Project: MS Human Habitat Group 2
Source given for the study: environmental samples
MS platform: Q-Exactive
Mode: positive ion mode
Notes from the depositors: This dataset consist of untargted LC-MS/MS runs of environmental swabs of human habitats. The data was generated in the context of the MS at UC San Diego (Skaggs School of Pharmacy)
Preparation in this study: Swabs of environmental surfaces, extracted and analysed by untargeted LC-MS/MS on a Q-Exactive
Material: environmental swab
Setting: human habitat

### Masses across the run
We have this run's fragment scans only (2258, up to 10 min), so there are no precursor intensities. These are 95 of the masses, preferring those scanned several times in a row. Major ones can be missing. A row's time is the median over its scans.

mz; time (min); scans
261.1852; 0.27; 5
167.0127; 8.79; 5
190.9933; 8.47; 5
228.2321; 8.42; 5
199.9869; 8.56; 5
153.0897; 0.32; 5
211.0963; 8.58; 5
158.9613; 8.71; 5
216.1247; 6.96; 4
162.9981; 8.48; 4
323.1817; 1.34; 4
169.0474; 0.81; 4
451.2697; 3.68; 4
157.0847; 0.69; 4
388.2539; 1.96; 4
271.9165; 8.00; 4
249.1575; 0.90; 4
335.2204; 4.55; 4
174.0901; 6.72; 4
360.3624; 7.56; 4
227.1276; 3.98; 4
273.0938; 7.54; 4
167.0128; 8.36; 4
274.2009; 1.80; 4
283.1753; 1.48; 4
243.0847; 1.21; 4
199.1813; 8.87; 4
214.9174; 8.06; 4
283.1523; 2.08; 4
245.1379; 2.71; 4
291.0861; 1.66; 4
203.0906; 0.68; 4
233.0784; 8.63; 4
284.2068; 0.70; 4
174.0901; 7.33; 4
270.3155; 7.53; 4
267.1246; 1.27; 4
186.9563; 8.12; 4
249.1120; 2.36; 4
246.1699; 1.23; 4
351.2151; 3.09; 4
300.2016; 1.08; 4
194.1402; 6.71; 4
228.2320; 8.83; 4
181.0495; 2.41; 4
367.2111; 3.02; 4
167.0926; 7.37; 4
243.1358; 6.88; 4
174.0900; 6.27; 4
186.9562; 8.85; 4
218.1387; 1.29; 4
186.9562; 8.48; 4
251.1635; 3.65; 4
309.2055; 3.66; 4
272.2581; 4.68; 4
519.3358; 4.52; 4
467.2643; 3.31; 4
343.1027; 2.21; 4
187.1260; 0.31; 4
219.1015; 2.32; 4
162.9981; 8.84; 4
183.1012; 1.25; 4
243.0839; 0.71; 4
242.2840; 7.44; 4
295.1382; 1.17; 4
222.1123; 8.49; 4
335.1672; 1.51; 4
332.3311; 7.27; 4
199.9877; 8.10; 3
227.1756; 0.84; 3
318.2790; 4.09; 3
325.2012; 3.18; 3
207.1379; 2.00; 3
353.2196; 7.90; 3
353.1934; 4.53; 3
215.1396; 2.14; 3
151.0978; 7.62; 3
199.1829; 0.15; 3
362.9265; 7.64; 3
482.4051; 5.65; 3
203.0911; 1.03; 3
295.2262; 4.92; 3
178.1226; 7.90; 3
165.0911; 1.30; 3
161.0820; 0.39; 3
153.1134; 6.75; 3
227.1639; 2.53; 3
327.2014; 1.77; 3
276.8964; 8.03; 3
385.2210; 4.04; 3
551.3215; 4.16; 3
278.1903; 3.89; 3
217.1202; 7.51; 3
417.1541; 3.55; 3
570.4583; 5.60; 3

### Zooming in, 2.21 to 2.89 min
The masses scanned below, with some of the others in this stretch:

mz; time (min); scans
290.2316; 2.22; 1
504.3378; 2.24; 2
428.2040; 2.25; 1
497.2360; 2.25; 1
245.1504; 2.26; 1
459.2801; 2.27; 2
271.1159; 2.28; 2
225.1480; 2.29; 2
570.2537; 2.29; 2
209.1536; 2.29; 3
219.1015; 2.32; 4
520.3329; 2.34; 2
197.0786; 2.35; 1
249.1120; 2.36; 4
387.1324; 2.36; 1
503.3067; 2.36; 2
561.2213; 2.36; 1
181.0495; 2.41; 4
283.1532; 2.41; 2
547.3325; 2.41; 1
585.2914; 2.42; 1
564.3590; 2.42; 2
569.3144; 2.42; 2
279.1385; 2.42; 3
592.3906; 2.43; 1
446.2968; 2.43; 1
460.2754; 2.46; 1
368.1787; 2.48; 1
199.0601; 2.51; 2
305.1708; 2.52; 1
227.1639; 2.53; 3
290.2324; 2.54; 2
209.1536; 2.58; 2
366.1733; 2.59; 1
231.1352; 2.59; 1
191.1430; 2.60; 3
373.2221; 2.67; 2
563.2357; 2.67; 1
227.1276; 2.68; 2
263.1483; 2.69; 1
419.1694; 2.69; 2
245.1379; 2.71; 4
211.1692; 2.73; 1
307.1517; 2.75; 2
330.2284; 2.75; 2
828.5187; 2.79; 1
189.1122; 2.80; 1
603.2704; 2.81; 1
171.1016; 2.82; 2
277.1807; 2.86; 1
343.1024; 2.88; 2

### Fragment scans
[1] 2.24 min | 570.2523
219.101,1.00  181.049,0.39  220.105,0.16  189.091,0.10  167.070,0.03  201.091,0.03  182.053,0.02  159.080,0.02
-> Tentatively 5'-Methoxyisolariciresinol 3alpha-O-beta-glucopyranoside, COc1cc2c(cc1O)C(c1cc(OC)c(O)c(OC)c1)C(COC1OC(CO)C(O)C(O)C1O)C(CO)C2 or a related isomer (C27H36O12, [M+NH4]+). Class: Lignan glycosides.
Assigned peaks: 219.101 = C13H15O3+ | 189.091 = C12H13O2+ | 181.049 = C9H9O4+
Chance of each structure for C27H36O12 [M+NH4]+: 5'-Methoxyisolariciresinol 3alpha-O-beta-glucopyranoside, COc1cc2c(cc1O)C(c1cc(OC)c(O)c(OC)c1)C(COC1OC(CO)C(O)C(O)C1O)C(CO)C2 0.17 | Lyoniside, COc1cc(C2c3c(cc(OC)c(O)c3OC)CC(CO)C2COC2OCC(O)C(O)C2O)cc(OC)c1O 0.13 | not listed 0.70

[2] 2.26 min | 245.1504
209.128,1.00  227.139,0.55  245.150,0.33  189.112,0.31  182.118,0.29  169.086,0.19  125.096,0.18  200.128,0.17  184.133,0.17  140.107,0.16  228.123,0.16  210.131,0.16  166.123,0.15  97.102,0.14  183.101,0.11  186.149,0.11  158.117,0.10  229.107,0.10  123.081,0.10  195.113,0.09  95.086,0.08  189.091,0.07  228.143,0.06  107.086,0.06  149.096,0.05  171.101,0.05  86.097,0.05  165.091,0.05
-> Composition C11H21N2O4+; not identified further.
Assigned peaks: 245.150 = C11H21N2O4+ precursor | 228.123 = C11H18NO4+ (NH3 lost) | 227.139 = C11H19N2O3+ (H2O lost) | 209.128 = C11H17N2O2+ (2 H2O lost) | 200.128 = C10H18NO3+ (CH3NO lost) | 195.113 = C10H15N2O2+ | 189.112 = C9H17O4+ (C2H4N2 lost) | 186.149 = C10H20NO2+ (CHNO2 lost) | 184.133 = C10H18NO2+ (CH3NO2 lost) | 183.101 = C10H15O3+ (CH6N2O lost) | 182.118 = C10H16NO2+ (CH5NO2 lost) | 171.101 = C9H15O3+ (C2H6N2O lost) | 169.086 = C9H13O3+ (C2H8N2O lost) | 166.123 = C10H16NO+ (CH5NO3 lost) | 165.091 = C10H13O2+ | 158.117 = C8H16NO2+ (C3H5NO2 lost) | 149.096 = C10H13O+ | 140.107 = C8H14NO+ | 107.086 = C8H11+ | 97.102 = C7H13+ | 95.086 = C7H11+ | 86.097 = C5H12N+

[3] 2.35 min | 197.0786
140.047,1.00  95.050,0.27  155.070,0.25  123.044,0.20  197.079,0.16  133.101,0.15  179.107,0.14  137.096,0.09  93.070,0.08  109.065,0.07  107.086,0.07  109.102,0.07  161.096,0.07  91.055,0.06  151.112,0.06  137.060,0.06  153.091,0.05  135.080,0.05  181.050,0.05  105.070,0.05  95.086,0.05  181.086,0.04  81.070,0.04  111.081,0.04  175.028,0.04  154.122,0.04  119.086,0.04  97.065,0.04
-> Composition C8H14NaO4+; not identified further. Another ion of the same compound would help confirm this.

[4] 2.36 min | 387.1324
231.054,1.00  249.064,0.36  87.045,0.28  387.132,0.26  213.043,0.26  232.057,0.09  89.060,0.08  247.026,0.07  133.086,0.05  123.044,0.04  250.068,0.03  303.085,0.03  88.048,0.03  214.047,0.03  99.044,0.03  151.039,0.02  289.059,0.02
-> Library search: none. Formula: undetermined. By mass alone: 89.060 C4H9O2+, 87.045 C4H7O2+.

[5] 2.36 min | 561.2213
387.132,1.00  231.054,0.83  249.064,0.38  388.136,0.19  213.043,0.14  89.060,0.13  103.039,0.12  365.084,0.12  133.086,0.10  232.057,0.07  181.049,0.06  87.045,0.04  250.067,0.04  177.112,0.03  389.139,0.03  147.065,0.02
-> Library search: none. Formula: undetermined. By mass alone: 103.039 C4H7O3+, 89.060 C4H9O2+.

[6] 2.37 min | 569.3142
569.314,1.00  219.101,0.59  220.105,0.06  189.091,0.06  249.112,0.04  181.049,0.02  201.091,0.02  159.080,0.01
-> [M+Na]+ of C24H50O13: dodecaethylene glycol, OCCOCCOCCOCCOCCOCCOCCOCCOCCOCCOCCOCCO. Another ion of the same compound would help confirm this.
Assigned peaks: 569.314 = C24H50NaO13+ precursor | 249.112 = C14H17O4+ | 219.101 = C13H15O3+ | 189.091 = C12H13O2+

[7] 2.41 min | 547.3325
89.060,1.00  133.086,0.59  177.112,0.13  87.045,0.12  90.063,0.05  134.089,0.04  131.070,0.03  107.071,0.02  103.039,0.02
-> Appears at about the same time as scan 6, and together they fit one molecule, C24H50O13, as [M+Na]+ there and [M+H]+ here. Likely dodecaethylene glycol, OCCOCCOCCOCCOCCOCCOCCOCCOCCOCCOCCOCCO (C24H50O13, [M+H]+).
Assigned peaks: 177.112 = C8H17O4+ (*CCOCCOCCOCCO) | 133.086 = C6H13O3+ (*CCOCCOCCO) | 89.060 = C4H9O2+ (*CCOCCO) | 87.045 = C4H7O2+
Chance of each structure for C24H50O13 [M+H]+: dodecaethylene glycol, OCCOCCOCCOCCOCCOCCOCCOCCOCCOCCOCCOCCO 0.84 | not listed 0.16

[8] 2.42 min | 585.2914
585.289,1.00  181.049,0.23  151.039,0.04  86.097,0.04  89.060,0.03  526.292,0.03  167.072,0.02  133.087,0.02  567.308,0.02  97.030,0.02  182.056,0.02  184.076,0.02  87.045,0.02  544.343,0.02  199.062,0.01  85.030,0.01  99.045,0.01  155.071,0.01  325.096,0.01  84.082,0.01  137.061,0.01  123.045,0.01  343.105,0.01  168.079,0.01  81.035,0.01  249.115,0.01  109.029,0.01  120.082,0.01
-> Appears at about the same time as scan 6, and together they fit one molecule, C24H50O13, as [M+Na]+ there and [M+K]+ here. Going by this scan only: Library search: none. Formula: undetermined. By mass alone: 89.060 C4H9O2+, 86.097 C5H12N+.

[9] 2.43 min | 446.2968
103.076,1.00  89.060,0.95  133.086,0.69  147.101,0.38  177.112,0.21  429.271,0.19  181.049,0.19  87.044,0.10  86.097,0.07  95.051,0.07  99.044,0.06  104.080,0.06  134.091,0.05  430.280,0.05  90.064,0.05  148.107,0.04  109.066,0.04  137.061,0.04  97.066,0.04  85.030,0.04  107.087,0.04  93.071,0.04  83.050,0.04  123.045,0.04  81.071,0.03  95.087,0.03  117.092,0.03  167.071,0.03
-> Ion C19H44NO10+, likely [M+NH4]+ of C19H40O10; structure open. Class: Organooxygen compounds.
Assigned peaks: 429.271 = C19H41O10+ (NH3 lost) | 181.049 = C9H9O4+ | 177.112 = C8H17O4+ | 147.101 = C7H15O3+ | 133.086 = C6H13O3+ | 103.076 = C5H11O2+ | 99.044 = C5H7O2+ | 89.060 = C4H9O2+ | 87.044 = C4H7O2+
Chance of each structure for C19H40O10 [M+NH4]+: nonaethylene glycol monomethyl ether, COCCOCCOCCOCCOCCOCCOCCOCCOCCO 0.50 | not listed 0.50

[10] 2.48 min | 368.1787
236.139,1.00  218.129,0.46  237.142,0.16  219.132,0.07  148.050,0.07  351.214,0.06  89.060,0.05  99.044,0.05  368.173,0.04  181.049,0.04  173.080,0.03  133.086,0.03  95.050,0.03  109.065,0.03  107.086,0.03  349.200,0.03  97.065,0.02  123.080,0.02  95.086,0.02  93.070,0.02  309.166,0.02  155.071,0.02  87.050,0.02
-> Ion C17H26N3O6+, likely [M+H]+ of C17H25N3O6; structure open.
Assigned peaks: 236.139 = C12H18N3O2+ | 218.129 = C12H16N3O+ | 181.049 = C9H9O4+ | 148.050 = C7H6N3O+ | 99.044 = C5H7O2+ | 89.060 = C4H9O2+
Chance of each structure for C17H25N3O6 [M+H]+: CCCCCC(O)c1cnc2ccn(C3OC(CO)C(O)C3O)c(=O)n12 (in silico) 0.15 | not listed 0.85

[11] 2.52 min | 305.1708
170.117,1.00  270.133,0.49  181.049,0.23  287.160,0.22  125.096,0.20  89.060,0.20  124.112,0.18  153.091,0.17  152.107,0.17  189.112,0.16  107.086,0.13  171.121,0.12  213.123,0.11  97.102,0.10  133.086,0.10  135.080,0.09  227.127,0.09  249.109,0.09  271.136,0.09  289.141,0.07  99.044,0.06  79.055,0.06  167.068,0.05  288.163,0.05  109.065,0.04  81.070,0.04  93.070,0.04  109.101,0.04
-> Ion C13H25N2O6+, likely [M+H]+ of C13H24N2O6; structure open.
Assigned peaks: 289.141 = C12H21N2O6+ (CH4 lost) | 287.160 = C13H23N2O5+ (H2O lost) | 270.133 = C13H20NO5+ (H2O + NH3 lost) | 249.109 = C9H17N2O6+ (C4H8 lost) | 227.127 = C12H19O4+ (CH6N2O2 lost) | 213.123 = C10H17N2O3+ (C3H8O3 lost) | 189.112 = C9H17O4+ | 170.117 = C9H16NO2+ | 153.091 = C9H13O2+ | 152.107 = C9H14NO+ | 133.086 = C6H13O3+ | 124.112 = C8H14N+ | 109.101 = C8H13+ | 109.065 = C7H9O+ | 107.086 = C8H11+ | 99.044 = C5H7O2+ | 97.102 = C7H13+ | 93.070 = C7H9+ | 89.060 = C4H9O2+ | 81.070 = C6H9+ | 79.055 = C6H7+

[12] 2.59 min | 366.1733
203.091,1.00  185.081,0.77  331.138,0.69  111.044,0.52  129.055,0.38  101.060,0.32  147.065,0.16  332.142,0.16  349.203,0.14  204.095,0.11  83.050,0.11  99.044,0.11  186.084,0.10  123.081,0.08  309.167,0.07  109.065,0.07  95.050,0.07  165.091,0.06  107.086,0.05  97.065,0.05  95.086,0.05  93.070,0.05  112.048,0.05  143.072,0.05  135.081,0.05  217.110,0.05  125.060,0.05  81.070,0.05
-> Ion C15H28NO9+, likely [M+NH4]+ of C15H24O9; structure open.
Assigned peaks: 331.138 = C15H23O8+ (H2O + NH3 lost) | 203.091 = C9H15O5+ | 185.081 = C9H13O4+ | 165.091 = C10H13O2+ | 147.065 = C6H11O4+ | 129.055 = C6H9O3+ | 125.060 = C7H9O2+ | 111.044 = C6H7O2+ | 109.065 = C7H9O+ | 107.086 = C8H11+ | 101.060 = C5H9O2+ | 99.044 = C5H7O2+ | 97.065 = C6H9O+ | 95.086 = C7H11+ | 95.050 = C6H7O+ | 93.070 = C7H9+ | 83.050 = C5H7O+ | 81.070 = C6H9+
Chance of each structure for C15H24O9 [M+NH4]+: O=C(O)CCCCC(=O)OCC(CO)OC(=O)CCCCC(=O)O 0.30 | O=C(O)CCCCC(=O)OCC(O)COC(=O)CCCCC(=O)O (in silico) 0.10 | not listed 0.60

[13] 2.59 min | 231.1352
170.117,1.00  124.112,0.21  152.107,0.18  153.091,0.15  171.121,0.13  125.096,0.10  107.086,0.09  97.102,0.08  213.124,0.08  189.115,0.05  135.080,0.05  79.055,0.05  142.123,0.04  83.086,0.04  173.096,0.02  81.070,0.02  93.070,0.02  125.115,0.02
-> Ion C10H19N2O4+, likely [M+H]+ of C10H18N2O4; structure open. Class: Fatty Acyls.
Assigned peaks: 213.124 = C10H17N2O3+ (H2O lost) | 170.117 = C9H16NO2+ (CH3NO2 lost) | 153.091 = C9H13O2+ (CH6N2O2 lost) | 152.107 = C9H14NO+ (CH5NO3 lost) | 142.123 = C8H16NO+ (C2H3NO3 lost) | 124.112 = C8H14N+ | 107.086 = C8H11+ | 97.102 = C7H13+ | 79.055 = C6H7+
Chance of each structure for C10H18N2O4 [M+H]+: NC(=O)NC(=O)CCCCCCCC(=O)O (in silico) 0.22 | not listed 0.78

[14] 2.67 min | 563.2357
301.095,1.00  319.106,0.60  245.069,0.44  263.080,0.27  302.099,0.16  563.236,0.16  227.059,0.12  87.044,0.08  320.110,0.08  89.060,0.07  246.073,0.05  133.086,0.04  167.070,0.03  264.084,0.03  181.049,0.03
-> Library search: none. Formula: undetermined. By mass alone: 89.060 C4H9O2+, 87.044 C4H7O2+.

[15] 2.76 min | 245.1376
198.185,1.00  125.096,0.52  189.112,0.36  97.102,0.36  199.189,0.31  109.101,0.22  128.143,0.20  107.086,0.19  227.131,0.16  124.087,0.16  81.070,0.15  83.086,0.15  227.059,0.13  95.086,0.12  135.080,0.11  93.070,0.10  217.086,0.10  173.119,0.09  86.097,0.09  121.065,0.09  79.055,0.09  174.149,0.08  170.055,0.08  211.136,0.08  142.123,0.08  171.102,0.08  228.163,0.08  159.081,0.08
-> Best ion formula, uncertain: C12H21O5+.
Assigned peaks: 189.112 = C9H17O4+ (C3H4O lost) | 171.102 = C9H15O3+ (C3H6O2 lost) | 159.081 = C11H11O+ | 121.065 = C8H9O+ | 109.101 = C8H13+ | 107.086 = C8H11+ | 97.102 = C7H13+ | 95.086 = C7H11+ | 93.070 = C7H9+ | 83.086 = C6H11+ | 81.070 = C6H9+ | 79.055 = C6H7+

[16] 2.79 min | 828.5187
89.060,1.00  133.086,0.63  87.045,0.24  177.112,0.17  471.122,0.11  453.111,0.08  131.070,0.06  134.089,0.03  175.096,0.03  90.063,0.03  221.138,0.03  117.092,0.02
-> Tentatively OCCOCCOCCOCCOCCOCCOCCOCCOCCOCCOCCOCCOCCOCCOCCOCCOCCOCCO (C36H74O19, [M+NH4]+). Class: Organooxygen compounds.
Assigned peaks: 177.112 = C8H17O4+ | 133.086 = C6H13O3+ | 131.070 = C6H11O3+ | 89.060 = C4H9O2+ | 87.045 = C4H7O2+
Chance of each structure for C36H74O19 [M+NH4]+: OCCOCCOCCOCCOCCOCCOCCOCCOCCOCCOCCOCCOCCOCCOCCOCCOCCOCCO 0.70 | not listed 0.30

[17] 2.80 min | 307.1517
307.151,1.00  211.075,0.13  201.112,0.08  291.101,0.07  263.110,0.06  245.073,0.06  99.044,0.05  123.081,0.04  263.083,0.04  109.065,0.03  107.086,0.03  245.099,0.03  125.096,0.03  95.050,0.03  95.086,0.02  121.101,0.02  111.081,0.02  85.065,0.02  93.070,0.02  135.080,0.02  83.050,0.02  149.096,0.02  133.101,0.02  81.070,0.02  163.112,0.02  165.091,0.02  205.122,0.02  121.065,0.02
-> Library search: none. Formula: undetermined. By mass alone: 133.101 C10H13+, 121.101 C9H13+, 109.065 C7H9O+, 107.086 C8H11+, 99.044 C5H7O2+, 95.086 C7H11+, 95.050 C6H7O+, 93.070 C7H9+, 85.065 C5H9O+, 83.050 C5H7O+, 81.070 C6H9+.

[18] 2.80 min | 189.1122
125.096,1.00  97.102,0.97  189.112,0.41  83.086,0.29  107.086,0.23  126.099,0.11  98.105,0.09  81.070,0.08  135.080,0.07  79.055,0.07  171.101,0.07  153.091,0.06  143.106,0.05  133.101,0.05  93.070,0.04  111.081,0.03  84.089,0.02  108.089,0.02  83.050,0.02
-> [M+H]+, C9H16O4, C(CCCCCC(=O)O)CC(=O)O, Azelaic acid [level 2] Lipid shorthand: FA 9:1;O2.
Assigned peaks: 189.112 = C9H17O4+ precursor | 171.101 = C9H15O3+ (H2O lost) | 153.091 = C9H13O2+ (2 H2O lost) | 143.106 = C8H15O2+ (CH2O2 lost) | 111.081 = C7H11O+ (C2H6O3 lost) | 107.086 = C8H11+ | 97.102 = C7H13+ (C2H4O4 lost) | 93.070 = C7H9+ | 83.086 = C6H11+ | 83.050 = C5H7O+ | 81.070 = C6H9+ | 79.055 = C6H7+

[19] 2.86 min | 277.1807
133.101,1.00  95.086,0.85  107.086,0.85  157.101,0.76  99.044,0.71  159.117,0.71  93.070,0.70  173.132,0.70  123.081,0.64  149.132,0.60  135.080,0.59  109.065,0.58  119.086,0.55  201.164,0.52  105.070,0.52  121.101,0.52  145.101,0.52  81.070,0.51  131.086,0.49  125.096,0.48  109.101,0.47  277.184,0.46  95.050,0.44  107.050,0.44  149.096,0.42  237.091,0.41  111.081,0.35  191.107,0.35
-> Best ion formula, uncertain: C17H25O3+.
Assigned peaks: 201.164 = C15H21+ (C2H4O3 lost) | 191.107 = C12H15O2+ (C5H10O lost) | 173.132 = C13H17+ | 159.117 = C12H15+ | 157.101 = C12H13+ | 149.132 = C11H17+ | 149.096 = C10H13O+ | 145.101 = C11H13+ | 133.101 = C10H13+ | 131.086 = C10H11+ | 121.101 = C9H13+ | 119.086 = C9H11+ | 111.081 = C7H11O+ | 109.101 = C8H13+ | 109.065 = C7H9O+ | 107.086 = C8H11+ | 107.050 = C7H7O+ | 105.070 = C8H9+ | 99.044 = C5H7O2+ | 95.086 = C7H11+ | 95.050 = C6H7O+ | 93.070 = C7H9+ | 81.070 = C6H9+

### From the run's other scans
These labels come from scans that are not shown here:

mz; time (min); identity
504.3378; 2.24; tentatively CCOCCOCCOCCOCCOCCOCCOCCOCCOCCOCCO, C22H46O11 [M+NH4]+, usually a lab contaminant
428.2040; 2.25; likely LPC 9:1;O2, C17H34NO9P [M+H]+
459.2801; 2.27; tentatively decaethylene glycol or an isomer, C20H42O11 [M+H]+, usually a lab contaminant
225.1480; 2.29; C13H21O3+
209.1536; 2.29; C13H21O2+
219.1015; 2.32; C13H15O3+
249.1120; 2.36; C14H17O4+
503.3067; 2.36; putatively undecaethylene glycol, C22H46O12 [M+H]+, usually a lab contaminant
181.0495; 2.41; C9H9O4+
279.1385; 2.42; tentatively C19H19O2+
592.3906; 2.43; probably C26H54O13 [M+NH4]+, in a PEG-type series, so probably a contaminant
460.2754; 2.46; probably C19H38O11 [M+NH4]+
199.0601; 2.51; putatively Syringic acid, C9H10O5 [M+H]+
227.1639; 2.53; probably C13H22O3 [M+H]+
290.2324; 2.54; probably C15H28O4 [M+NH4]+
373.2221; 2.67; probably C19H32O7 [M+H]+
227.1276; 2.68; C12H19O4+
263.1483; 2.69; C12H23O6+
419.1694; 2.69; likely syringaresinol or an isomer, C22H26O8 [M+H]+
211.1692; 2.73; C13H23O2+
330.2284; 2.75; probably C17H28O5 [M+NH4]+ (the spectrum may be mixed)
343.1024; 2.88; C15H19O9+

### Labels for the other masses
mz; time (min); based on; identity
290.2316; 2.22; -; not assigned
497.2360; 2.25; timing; probably [M+K]+ of the molecule that gives 459.2801 (tentatively decaethylene glycol or an isomer), usually a lab contaminant
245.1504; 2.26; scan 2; C11H21N2O4+
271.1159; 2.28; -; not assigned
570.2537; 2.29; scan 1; tentatively 5'-Methoxyisolariciresinol 3alpha-O-beta-glucopyranoside or an isomer, C27H36O12 [M+NH4]+
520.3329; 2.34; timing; probably [M+NH4]+ of the molecule that gives 503.3067 (putatively undecaethylene glycol), usually a lab contaminant
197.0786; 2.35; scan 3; probably C8H14NaO4+
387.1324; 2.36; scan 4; not assigned
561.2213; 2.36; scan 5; not assigned
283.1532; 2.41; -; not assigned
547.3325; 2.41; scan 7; likely dodecaethylene glycol, C24H50O13 [M+H]+, usually a lab contaminant
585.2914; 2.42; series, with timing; probably [M+K]+ of the molecule that gives 547.3325 (likely dodecaethylene glycol), usually a lab contaminant
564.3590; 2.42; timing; probably [M+NH4]+ of the molecule that gives 547.3325 (likely dodecaethylene glycol), usually a lab contaminant
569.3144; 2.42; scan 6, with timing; probably [M+Na]+ of the molecule that gives 547.3325 (likely dodecaethylene glycol), usually a lab contaminant
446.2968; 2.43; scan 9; probably C19H40O10 [M+NH4]+
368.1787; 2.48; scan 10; probably C17H25N3O6 [M+H]+
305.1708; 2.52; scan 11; probably C13H24N2O6 [M+H]+
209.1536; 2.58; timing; probably [M+H-H2O]+ of the molecule that gives 227.1639 (C13H22O3)
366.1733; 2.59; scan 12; probably C15H24O9 [M+NH4]+
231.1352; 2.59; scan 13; probably C10H18N2O4 [M+H]+
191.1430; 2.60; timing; probably [M+H-2H2O]+ of the molecule that gives 227.1639 (C13H22O3)
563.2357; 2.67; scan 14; not assigned
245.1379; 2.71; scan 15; tentatively C12H21O5+
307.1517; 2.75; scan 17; not assigned
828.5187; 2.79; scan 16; tentatively OCCOCCOCCOCCOCCOCCOCCOCCOCCOCCOCCOCCOCCOCCOCCOCCOCCOCCO, C36H74O19 [M+NH4]+, usually a lab contaminant
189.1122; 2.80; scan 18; putatively Azelaic acid, C9H16O4 [M+H]+
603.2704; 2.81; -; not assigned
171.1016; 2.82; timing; probably [M+H-H2O]+ of the molecule that gives 189.1122 (putatively Azelaic acid)
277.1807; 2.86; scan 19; tentatively C17H25O3+

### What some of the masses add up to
- At 2.27 min, 2 masses probably come from one molecule, tentatively decaethylene glycol or an isomer (C20H42O11), usually a lab contaminant: 459.2801 [M+H]+ and 497.2360 [M+K]+.
- At 2.36 min, 2 masses probably come from one molecule, putatively undecaethylene glycol (C22H46O12), usually a lab contaminant: 503.3067 [M+H]+ and 520.3329 [M+NH4]+.
- At 2.41 min, 4 masses probably come from one molecule, likely dodecaethylene glycol (C24H50O13), usually a lab contaminant: 547.3325 [M+H]+, 569.3144 [M+Na]+, 564.3590 [M+NH4]+ and 585.2914 [M+K]+.
- At 2.53 min, 3 masses probably come from one molecule, C13H22O3: 227.1639 [M+H]+, 209.1536 [M+H-H2O]+ and 191.1430 [M+H-2H2O]+.
- At 2.80 min, 2 masses probably come from one molecule, putatively Azelaic acid (C9H16O4): 189.1122 [M+H]+ and 171.1016 [M+H-H2O]+.